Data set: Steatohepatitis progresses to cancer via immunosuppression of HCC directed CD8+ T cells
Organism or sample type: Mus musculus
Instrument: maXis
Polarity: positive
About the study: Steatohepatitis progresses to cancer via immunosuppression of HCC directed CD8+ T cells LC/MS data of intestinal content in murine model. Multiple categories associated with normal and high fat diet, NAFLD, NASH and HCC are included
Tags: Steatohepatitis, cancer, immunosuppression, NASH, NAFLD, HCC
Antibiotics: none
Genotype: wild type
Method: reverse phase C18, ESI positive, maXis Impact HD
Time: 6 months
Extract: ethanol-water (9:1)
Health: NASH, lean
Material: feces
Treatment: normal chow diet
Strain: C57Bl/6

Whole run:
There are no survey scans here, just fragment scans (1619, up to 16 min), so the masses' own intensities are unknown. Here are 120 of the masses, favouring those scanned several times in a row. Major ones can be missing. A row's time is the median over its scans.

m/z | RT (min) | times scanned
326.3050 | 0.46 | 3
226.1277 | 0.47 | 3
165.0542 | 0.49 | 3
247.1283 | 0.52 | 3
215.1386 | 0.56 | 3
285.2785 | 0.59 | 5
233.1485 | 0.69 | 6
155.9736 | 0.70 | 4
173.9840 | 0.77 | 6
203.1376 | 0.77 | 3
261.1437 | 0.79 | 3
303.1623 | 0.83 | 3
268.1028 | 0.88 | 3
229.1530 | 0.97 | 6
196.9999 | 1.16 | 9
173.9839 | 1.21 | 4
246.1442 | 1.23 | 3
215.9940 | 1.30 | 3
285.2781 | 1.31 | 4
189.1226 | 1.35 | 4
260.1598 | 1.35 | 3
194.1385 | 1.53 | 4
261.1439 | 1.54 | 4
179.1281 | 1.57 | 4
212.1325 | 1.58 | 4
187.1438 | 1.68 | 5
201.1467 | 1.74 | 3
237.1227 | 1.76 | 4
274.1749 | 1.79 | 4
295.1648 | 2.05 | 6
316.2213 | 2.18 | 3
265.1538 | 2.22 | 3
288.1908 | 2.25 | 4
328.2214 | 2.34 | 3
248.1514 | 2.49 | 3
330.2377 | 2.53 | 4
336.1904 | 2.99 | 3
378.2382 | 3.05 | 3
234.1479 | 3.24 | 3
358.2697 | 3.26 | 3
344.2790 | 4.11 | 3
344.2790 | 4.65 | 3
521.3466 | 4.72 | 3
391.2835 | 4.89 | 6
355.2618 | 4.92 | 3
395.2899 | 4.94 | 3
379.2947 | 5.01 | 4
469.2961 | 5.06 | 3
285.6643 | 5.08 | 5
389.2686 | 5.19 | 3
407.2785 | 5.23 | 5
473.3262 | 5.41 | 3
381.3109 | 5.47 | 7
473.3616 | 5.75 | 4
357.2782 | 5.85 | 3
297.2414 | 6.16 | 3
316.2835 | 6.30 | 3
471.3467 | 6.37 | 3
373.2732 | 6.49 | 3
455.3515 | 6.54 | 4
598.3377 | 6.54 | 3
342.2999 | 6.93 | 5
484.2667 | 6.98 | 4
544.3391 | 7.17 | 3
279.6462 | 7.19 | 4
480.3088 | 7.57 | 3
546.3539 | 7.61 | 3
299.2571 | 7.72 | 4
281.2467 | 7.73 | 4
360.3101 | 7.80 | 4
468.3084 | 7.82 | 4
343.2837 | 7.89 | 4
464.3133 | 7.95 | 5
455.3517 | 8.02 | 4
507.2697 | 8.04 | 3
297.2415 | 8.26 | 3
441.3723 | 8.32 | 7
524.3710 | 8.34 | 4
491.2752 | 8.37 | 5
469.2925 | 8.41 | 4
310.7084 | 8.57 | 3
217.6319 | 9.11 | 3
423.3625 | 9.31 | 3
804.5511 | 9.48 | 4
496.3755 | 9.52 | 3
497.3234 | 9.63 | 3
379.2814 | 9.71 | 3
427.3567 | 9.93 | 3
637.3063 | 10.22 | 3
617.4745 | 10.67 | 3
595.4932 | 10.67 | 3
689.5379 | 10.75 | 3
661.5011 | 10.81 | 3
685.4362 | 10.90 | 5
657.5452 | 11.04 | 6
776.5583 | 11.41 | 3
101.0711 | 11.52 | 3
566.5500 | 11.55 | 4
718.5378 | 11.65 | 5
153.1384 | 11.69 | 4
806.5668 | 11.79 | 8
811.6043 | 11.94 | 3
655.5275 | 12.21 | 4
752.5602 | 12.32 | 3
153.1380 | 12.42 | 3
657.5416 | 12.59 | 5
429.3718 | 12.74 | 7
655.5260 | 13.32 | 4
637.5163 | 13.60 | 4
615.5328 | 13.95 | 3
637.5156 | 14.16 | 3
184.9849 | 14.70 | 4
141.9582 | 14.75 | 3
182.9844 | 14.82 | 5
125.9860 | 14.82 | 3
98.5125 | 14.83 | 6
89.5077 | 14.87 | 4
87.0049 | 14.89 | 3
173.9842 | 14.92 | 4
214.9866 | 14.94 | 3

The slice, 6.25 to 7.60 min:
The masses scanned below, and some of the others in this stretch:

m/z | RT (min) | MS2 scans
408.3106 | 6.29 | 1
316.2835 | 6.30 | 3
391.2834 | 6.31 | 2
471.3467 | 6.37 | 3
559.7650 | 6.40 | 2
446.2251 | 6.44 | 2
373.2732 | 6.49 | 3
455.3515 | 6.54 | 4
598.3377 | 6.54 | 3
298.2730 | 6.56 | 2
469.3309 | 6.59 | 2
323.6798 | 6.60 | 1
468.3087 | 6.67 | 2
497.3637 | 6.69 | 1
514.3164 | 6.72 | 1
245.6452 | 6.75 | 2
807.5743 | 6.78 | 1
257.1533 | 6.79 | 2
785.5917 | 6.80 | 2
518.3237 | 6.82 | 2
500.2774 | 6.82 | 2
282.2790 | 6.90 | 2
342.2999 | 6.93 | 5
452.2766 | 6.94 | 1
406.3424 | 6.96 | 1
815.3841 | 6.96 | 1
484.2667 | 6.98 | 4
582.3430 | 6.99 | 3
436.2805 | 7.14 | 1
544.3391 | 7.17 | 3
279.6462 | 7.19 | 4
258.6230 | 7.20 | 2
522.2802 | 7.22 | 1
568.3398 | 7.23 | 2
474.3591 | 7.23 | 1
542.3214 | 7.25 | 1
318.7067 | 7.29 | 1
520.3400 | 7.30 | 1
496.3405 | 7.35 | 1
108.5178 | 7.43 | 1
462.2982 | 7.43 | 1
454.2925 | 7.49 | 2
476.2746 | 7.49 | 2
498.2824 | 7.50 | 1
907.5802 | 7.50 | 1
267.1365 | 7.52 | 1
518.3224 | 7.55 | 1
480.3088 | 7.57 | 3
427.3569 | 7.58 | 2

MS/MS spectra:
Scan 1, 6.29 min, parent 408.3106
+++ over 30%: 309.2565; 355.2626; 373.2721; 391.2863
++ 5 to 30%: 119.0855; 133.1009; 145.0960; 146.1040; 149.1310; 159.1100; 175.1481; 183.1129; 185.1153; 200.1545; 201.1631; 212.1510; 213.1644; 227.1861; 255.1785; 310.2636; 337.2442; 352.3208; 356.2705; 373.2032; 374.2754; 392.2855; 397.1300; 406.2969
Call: [M+NH4]+ of C24H38O4: 12-Ketolithocholic acid, CC(CCC(=O)O)C1CCC2C3CCC4CC(O)CCC4(C)C3CC(=O)C12C, or an isomer much like it. (p = 0.93). Likely class: Steroids and steroid derivatives.
Structure candidates for C24H38O4 [M+NH4]+, most likely first:
  12-Ketolithocholic acid, CC(CCC(=O)O)C1CCC2C3CCC4CC(O)CCC4(C)C3CC(=O)C12C, p=0.39
  3beta-Hydroxy-11-oxo-5beta-cholan-24-oic Acid, CC(CCC(=O)O)C1CCC2C3CCC4CC(O)CCC4(C)C3C(=O)CC12C, p=0.06
  7beta-Hydroxy-12-oxo-5beta-cholan-24-oic Acid, CC(CCC(=O)O)C1CCC2C3C(O)CC4CCCCC4(C)C3CC(=O)C12C, p=0.05
  CC(CCC(=O)O)C1CCC2C3CCC4CCCCC4(C)C3C(=O)C(O)C12C, p=0.04
  none of these, p=0.46
Peaks:
  119.0855: C9H11+
  133.1009: C10H13+
  175.1481: C13H19+
  201.1631: C15H21+
  213.1644: C16H21+
  309.2565: C23H33+
  310.2636: C23H34+•
  352.3208: C22H42NO2+
  355.2626: C24H35O2+
  373.2721: C24H37O3+

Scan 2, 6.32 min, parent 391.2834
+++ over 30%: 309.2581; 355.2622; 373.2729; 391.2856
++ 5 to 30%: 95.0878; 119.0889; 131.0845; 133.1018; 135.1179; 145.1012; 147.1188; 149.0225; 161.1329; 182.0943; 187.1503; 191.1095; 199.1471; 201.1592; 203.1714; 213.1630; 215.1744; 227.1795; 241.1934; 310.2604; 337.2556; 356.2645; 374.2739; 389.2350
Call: Comes out with scan 1, and together they fit one molecule, C24H38O4, as [M+NH4]+ there and [M+H]+ here. C24H38O4, [M+H]+: 12-Ketolithocholic acid or an isomer (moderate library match). CC(CCC(=O)O)C1CCC2C3CCC4CC(O)CCC4(C)C3CC(=O)C12C. Class: Steroids and steroid derivatives.
Peaks:
  133.1018: C10H13+
  145.1012: C11H13+
  149.0225: C8H5O3+
  161.1329: C12H17+
  199.1471: C15H19+
  213.1630: C16H21+
  227.1795: C17H23+
  309.2581: C23H33+
  355.2622: C24H35O2+
  373.2729: C24H37O3+
  391.2856: precursor

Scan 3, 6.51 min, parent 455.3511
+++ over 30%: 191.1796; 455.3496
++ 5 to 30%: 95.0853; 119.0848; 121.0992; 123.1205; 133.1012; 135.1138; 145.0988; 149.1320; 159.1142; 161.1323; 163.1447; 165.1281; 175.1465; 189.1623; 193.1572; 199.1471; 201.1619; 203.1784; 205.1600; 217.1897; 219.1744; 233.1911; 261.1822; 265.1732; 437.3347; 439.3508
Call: Composition C30H47O3+; not identified further. (p = 1.00).
Peaks:
  95.0853: C7H11+
  119.0848: C9H11+
  133.1012: C10H13+
  149.1320: C11H17+
  161.1323: C12H17+
  165.1281: C11H17O+
  175.1465: C13H19+
  189.1623: C14H21+
  191.1796: C14H23+
  193.1572: C13H21O+
  199.1471: C15H19+
  201.1619: C15H21+
  203.1784: C15H23+
  219.1744: C15H23O+
  455.3496: precursor

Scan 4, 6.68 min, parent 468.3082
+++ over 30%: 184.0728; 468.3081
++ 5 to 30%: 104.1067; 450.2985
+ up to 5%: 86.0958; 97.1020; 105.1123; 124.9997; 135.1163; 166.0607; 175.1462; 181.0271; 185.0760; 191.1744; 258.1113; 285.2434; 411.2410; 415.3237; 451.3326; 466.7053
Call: Level 3: LPC 14:0 | C22H46NO7P | [M+H]+. The spectrum gives chain length, not branching or attachment site.
Peaks:
  86.0958: C5H12N+
  104.1067: C5H14NO+
  124.9997: C2H6O4P+
  184.0728: C5H15NO4P+
  258.1113: C8H21NO6P+
  285.2434: C17H33O3+
  450.2985: C22H45NO6P+
  468.3081: precursor

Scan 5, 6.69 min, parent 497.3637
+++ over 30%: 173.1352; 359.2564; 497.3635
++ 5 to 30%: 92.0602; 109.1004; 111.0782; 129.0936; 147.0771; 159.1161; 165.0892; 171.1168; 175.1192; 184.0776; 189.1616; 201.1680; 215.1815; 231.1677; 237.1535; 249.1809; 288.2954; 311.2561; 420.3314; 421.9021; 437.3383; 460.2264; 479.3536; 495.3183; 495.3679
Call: Tentative composition C32H49O4+. Some main peaks are unassigned, so the spectrum may be mixed.

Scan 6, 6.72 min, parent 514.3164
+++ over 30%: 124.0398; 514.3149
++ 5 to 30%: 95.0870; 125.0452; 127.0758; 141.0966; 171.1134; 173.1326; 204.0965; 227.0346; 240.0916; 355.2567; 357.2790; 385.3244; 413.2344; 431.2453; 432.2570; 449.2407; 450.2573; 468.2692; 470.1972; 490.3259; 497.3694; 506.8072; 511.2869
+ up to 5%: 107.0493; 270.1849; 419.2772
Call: Tentative composition C30H44NO6+. (p = 0.57).
Peaks:
  107.0493: C7H7O+
  124.0398: C6H6NO2+
  127.0758: C7H11O2+
  173.1326: C13H17+
  227.0346: C13H7O4+
  270.1849: C18H24NO+
  357.2790: C24H37O2+
  419.2772: C25H39O5+
  431.2453: C28H33NO3+•
  514.3149: precursor

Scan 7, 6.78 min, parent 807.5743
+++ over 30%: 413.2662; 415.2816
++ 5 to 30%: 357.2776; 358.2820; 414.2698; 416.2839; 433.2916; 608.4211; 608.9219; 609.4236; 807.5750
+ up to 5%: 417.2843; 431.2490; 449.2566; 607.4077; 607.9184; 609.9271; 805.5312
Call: Composition C48H80NaO8+; not identified further. (p = 1.00) Likely class: Steroids and steroid derivatives.

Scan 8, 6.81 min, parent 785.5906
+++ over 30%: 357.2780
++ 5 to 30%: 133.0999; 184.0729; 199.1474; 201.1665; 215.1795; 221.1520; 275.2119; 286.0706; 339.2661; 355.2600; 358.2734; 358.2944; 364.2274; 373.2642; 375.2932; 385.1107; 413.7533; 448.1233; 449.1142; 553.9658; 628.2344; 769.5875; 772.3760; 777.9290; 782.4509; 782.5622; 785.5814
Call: Composition C48H81O8+; not identified further. (p = 0.92).
Peaks:
  133.0999: C10H13+
  199.1474: C15H19+
  215.1795: C16H23+
  221.1520: C14H21O2+
  339.2661: C24H35O+
  355.2600: C24H35O2+
  357.2780: C24H37O2+

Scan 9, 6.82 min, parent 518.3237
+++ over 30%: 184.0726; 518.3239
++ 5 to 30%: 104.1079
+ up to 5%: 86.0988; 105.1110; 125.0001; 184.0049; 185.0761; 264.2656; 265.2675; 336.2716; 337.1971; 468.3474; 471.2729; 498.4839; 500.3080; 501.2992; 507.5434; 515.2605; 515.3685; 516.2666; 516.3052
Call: LPC 18:3, C26H48NO7P, [M+H]+; lysophosphatidylcholine by its class-specific fragments. The chain is known only by its carbons and double bonds.
Peaks:
  125.0001: C2H6O4P+
  184.0726: C5H15NO4P+
  501.2992: C26H46O7P+
  518.3239: precursor

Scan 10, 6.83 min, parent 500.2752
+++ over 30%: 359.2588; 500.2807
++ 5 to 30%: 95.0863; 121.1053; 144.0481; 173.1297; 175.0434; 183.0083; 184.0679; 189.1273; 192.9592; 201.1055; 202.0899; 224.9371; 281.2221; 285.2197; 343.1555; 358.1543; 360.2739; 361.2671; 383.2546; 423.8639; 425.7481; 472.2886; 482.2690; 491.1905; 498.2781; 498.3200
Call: Formula only (level 4): ion C25H43NO7P+; adduct uncertain.
Peaks:
  95.0863: C7H11+
  189.1273: C13H17O+
  281.2221: C14H34O3P+
  285.2197: C20H29O+
  343.1555: C16H26NO5P+•
  358.1543: C17H27O6P+•
  359.2588: C23H35O3+
  500.2807: precursor

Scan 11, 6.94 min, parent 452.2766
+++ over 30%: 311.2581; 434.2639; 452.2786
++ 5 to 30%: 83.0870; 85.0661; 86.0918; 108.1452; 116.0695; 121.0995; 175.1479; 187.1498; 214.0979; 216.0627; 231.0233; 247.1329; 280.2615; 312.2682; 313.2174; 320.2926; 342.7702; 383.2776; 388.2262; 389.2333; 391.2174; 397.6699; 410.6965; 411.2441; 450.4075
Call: Composition C21H43NO7P+; not identified further. (p = 0.93). Likely class: Glycerophospholipids.
Peaks:
  116.0695: C5H10NO2+
  175.1479: C13H19+
  216.0627: C5H15NO6P+
  247.1329: C15H19O3+
  280.2615: C18H34NO+
  311.2581: C19H35O3+
  388.2262: C19H35NO5P+
  434.2639: C21H41NO6P+
  452.2786: precursor

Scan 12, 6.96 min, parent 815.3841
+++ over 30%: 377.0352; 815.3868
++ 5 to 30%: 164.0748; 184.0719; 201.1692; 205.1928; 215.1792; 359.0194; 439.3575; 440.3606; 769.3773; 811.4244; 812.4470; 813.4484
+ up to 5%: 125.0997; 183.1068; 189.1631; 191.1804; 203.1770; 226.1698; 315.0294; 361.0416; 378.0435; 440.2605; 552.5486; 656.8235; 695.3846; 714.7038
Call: Mass differences fit CH2O2 to 769.3773. Formula: undetermined. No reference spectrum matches.

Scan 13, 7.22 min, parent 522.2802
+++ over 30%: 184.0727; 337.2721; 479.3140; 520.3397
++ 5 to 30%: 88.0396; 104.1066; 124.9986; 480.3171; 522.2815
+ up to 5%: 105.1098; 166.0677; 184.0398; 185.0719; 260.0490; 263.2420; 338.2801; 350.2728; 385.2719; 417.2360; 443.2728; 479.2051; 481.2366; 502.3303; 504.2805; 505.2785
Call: Composition C24H45NO9P+; not identified further. (p = 0.90). Likely class: Glycerophospholipids. This scan alone may not settle the call.
Peaks:
  88.0396: C3H6NO2+
  104.1066: C5H14NO+
  124.9986: C2H6O4P+
  184.0727: C5H15NO4P+
  337.2721: C21H37O3+
  522.2815: precursor

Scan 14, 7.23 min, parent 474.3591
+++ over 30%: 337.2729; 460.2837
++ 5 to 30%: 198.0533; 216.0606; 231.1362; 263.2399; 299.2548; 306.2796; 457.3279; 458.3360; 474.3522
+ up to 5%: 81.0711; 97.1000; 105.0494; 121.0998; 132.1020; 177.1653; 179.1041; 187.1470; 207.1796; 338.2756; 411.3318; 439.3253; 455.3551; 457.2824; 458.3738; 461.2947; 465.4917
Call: C29H48NO4+; most likely C29H44O4 as [M+NH4]+. No structure assigned. This scan alone may not settle the call. (p = 0.74).
Structure candidates for C29H44O4 [M+NH4]+, most likely first:
  30-Norhederagenin, C=C1CCC2(C(=O)O)CCC3(C)C(=CCC4C5(C)CCC(O)C(C)(CO)C5CCC43C)C2C1, p=0.31
  CC1C(O)CCC2(C)C1CCC1(C)C2C(=O)C=C2C3CC(C)(C(=O)O)CCC3(C)CCC21C, p=0.04
  none of these, p=0.65
Peaks:
  198.0533: C12H8NO2+
  231.1362: C15H19O2+
  306.2796: C20H36NO+
  337.2729: C21H37O3+
  457.3279: C29H45O4+
  474.3522: precursor

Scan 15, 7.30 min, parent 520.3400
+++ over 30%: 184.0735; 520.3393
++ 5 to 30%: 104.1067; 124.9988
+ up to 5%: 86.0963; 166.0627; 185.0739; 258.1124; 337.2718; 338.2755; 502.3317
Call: Level 3: LPC 18:2 | C26H50NO7P | [M+H]+. Double-bond position and branching are not determined.
Peaks:
  104.1067: C5H14NO+
  124.9988: C2H6O4P+
  184.0735: C5H15NO4P+
  337.2718: C21H37O3+
  520.3393: precursor

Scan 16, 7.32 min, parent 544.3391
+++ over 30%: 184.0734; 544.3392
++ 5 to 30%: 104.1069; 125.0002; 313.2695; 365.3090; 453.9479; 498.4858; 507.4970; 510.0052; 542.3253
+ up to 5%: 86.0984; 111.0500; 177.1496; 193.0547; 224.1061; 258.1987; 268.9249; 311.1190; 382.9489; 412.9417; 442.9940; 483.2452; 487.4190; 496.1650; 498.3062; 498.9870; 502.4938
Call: Level 3: LPC 20:4 | C28H50NO7P | [M+H]+. The chain is known only by its carbons and double bonds.
Peaks:
  104.1069: C5H14NO+
  125.0002: C2H6O4P+
  184.0734: C5H15NO4P+
  224.1061: C15H14NO+
  365.3090: C26H39N+•
  544.3392: precursor

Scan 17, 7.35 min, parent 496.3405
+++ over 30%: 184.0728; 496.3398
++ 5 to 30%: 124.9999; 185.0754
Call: Composition C24H51NO7P+; not identified further. (p = 0.99). Likely class: Glycerophospholipids.
Peaks:
  124.9999: C2H6O4P+
  184.0728: C5H15NO4P+
  496.3398: precursor

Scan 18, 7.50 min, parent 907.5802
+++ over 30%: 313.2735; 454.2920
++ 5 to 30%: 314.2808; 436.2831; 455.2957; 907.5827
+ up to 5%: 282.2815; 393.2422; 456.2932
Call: Composition C42H89N2O14P2+; not identified further. (p = 1.00). Likely class: Glycerophospholipids.
Peaks:
  313.2735: C19H37O3+
  907.5827: precursor

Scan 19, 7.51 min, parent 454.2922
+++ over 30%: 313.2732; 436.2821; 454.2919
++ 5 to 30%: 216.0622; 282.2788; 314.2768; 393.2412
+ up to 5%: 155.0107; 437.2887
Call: Fragments are those of a lysophosphatidylethanolamine. Mass fits LPE 16:0, C21H44NO7P, as [M+H]+.
Peaks:
  216.0622: C5H15NO6P+
  282.2788: C18H36NO+
  313.2732: C19H37O3+
  393.2412: C19H38O6P+
  436.2821: C21H43NO6P+
  454.2919: precursor

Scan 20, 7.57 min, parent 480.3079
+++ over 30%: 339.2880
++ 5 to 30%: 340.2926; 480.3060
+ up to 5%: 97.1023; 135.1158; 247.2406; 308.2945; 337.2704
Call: LPE 18:1, C23H46NO7P, [M+H]+; lysophosphatidylethanolamine by its class-specific fragments.
Peaks:
  339.2880: C21H39O3+
  480.3060: precursor

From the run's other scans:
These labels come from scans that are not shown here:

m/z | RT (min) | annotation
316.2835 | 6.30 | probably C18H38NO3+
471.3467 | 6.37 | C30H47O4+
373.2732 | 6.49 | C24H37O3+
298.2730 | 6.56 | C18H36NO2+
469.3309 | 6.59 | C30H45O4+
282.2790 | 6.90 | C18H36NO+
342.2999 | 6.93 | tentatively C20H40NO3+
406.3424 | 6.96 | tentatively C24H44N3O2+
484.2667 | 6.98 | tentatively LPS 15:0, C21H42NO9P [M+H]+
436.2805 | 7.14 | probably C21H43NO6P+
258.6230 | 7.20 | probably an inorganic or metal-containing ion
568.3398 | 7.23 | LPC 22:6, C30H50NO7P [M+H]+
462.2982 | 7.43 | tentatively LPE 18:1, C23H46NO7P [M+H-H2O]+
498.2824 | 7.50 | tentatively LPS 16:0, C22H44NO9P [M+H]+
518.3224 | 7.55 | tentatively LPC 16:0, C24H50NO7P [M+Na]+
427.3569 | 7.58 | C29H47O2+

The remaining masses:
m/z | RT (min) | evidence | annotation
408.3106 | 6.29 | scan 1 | 12-Ketolithocholic acid or an isomer, C24H38O4 [M+NH4]+
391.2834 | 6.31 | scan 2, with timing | probably [M+H]+ of the molecule that gives 408.3106 (12-Ketolithocholic acid or an isomer)
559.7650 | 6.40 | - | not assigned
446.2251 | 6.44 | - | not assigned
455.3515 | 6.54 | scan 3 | C30H47O3+
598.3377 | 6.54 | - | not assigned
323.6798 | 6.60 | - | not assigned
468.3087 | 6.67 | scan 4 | LPC 14:0, C22H46NO7P [M+H]+
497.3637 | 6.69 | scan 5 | tentatively C32H49O4+ (the spectrum may be mixed)
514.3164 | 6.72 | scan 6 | tentatively C30H44NO6+
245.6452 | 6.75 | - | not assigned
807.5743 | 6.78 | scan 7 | C48H80NaO8+
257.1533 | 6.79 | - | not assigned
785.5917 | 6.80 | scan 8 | C48H81O8+
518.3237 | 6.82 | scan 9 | LPC 18:3, C26H48NO7P [M+H]+
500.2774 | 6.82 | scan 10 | C25H43NO7P+
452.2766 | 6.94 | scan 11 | C21H43NO7P+
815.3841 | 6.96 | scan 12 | not assigned
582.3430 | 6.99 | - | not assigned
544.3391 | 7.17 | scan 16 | LPC 20:4, C28H50NO7P [M+H]+
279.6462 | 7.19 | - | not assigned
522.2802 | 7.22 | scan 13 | probably C24H45NO9P+
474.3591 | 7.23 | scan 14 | probably C29H44O4 [M+NH4]+
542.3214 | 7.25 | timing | probably [M+Na]+ of the molecule that gives 520.3400 (LPC 18:2)
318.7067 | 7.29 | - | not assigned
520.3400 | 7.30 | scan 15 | LPC 18:2, C26H50NO7P [M+H]+
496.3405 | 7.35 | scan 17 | C24H51NO7P+
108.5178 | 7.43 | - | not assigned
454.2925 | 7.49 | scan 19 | LPE 16:0, C21H44NO7P [M+H]+
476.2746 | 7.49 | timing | probably [M+Na]+ of the molecule that gives 454.2925 (LPE 16:0)
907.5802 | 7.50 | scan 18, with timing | probably [2M+H]+ of the molecule that gives 454.2925 (LPE 16:0)
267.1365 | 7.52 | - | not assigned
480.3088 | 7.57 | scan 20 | LPE 18:1, C23H46NO7P [M+H]+

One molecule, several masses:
- At 6.29 min, 2 masses probably come from one molecule, 12-Ketolithocholic acid or an isomer (C24H38O4): 408.3106 [M+NH4]+ and 391.2834 [M+H]+.
- At 7.30 min, 2 masses probably come from one molecule, LPC 18:2 (C26H50NO7P): 520.3400 [M+H]+ and 542.3214 [M+Na]+.
- At 7.49 min, 3 masses probably come from one molecule, LPE 16:0 (C21H44NO7P): 454.2925 [M+H]+, 476.2746 [M+Na]+ and 907.5802 [2M+H]+.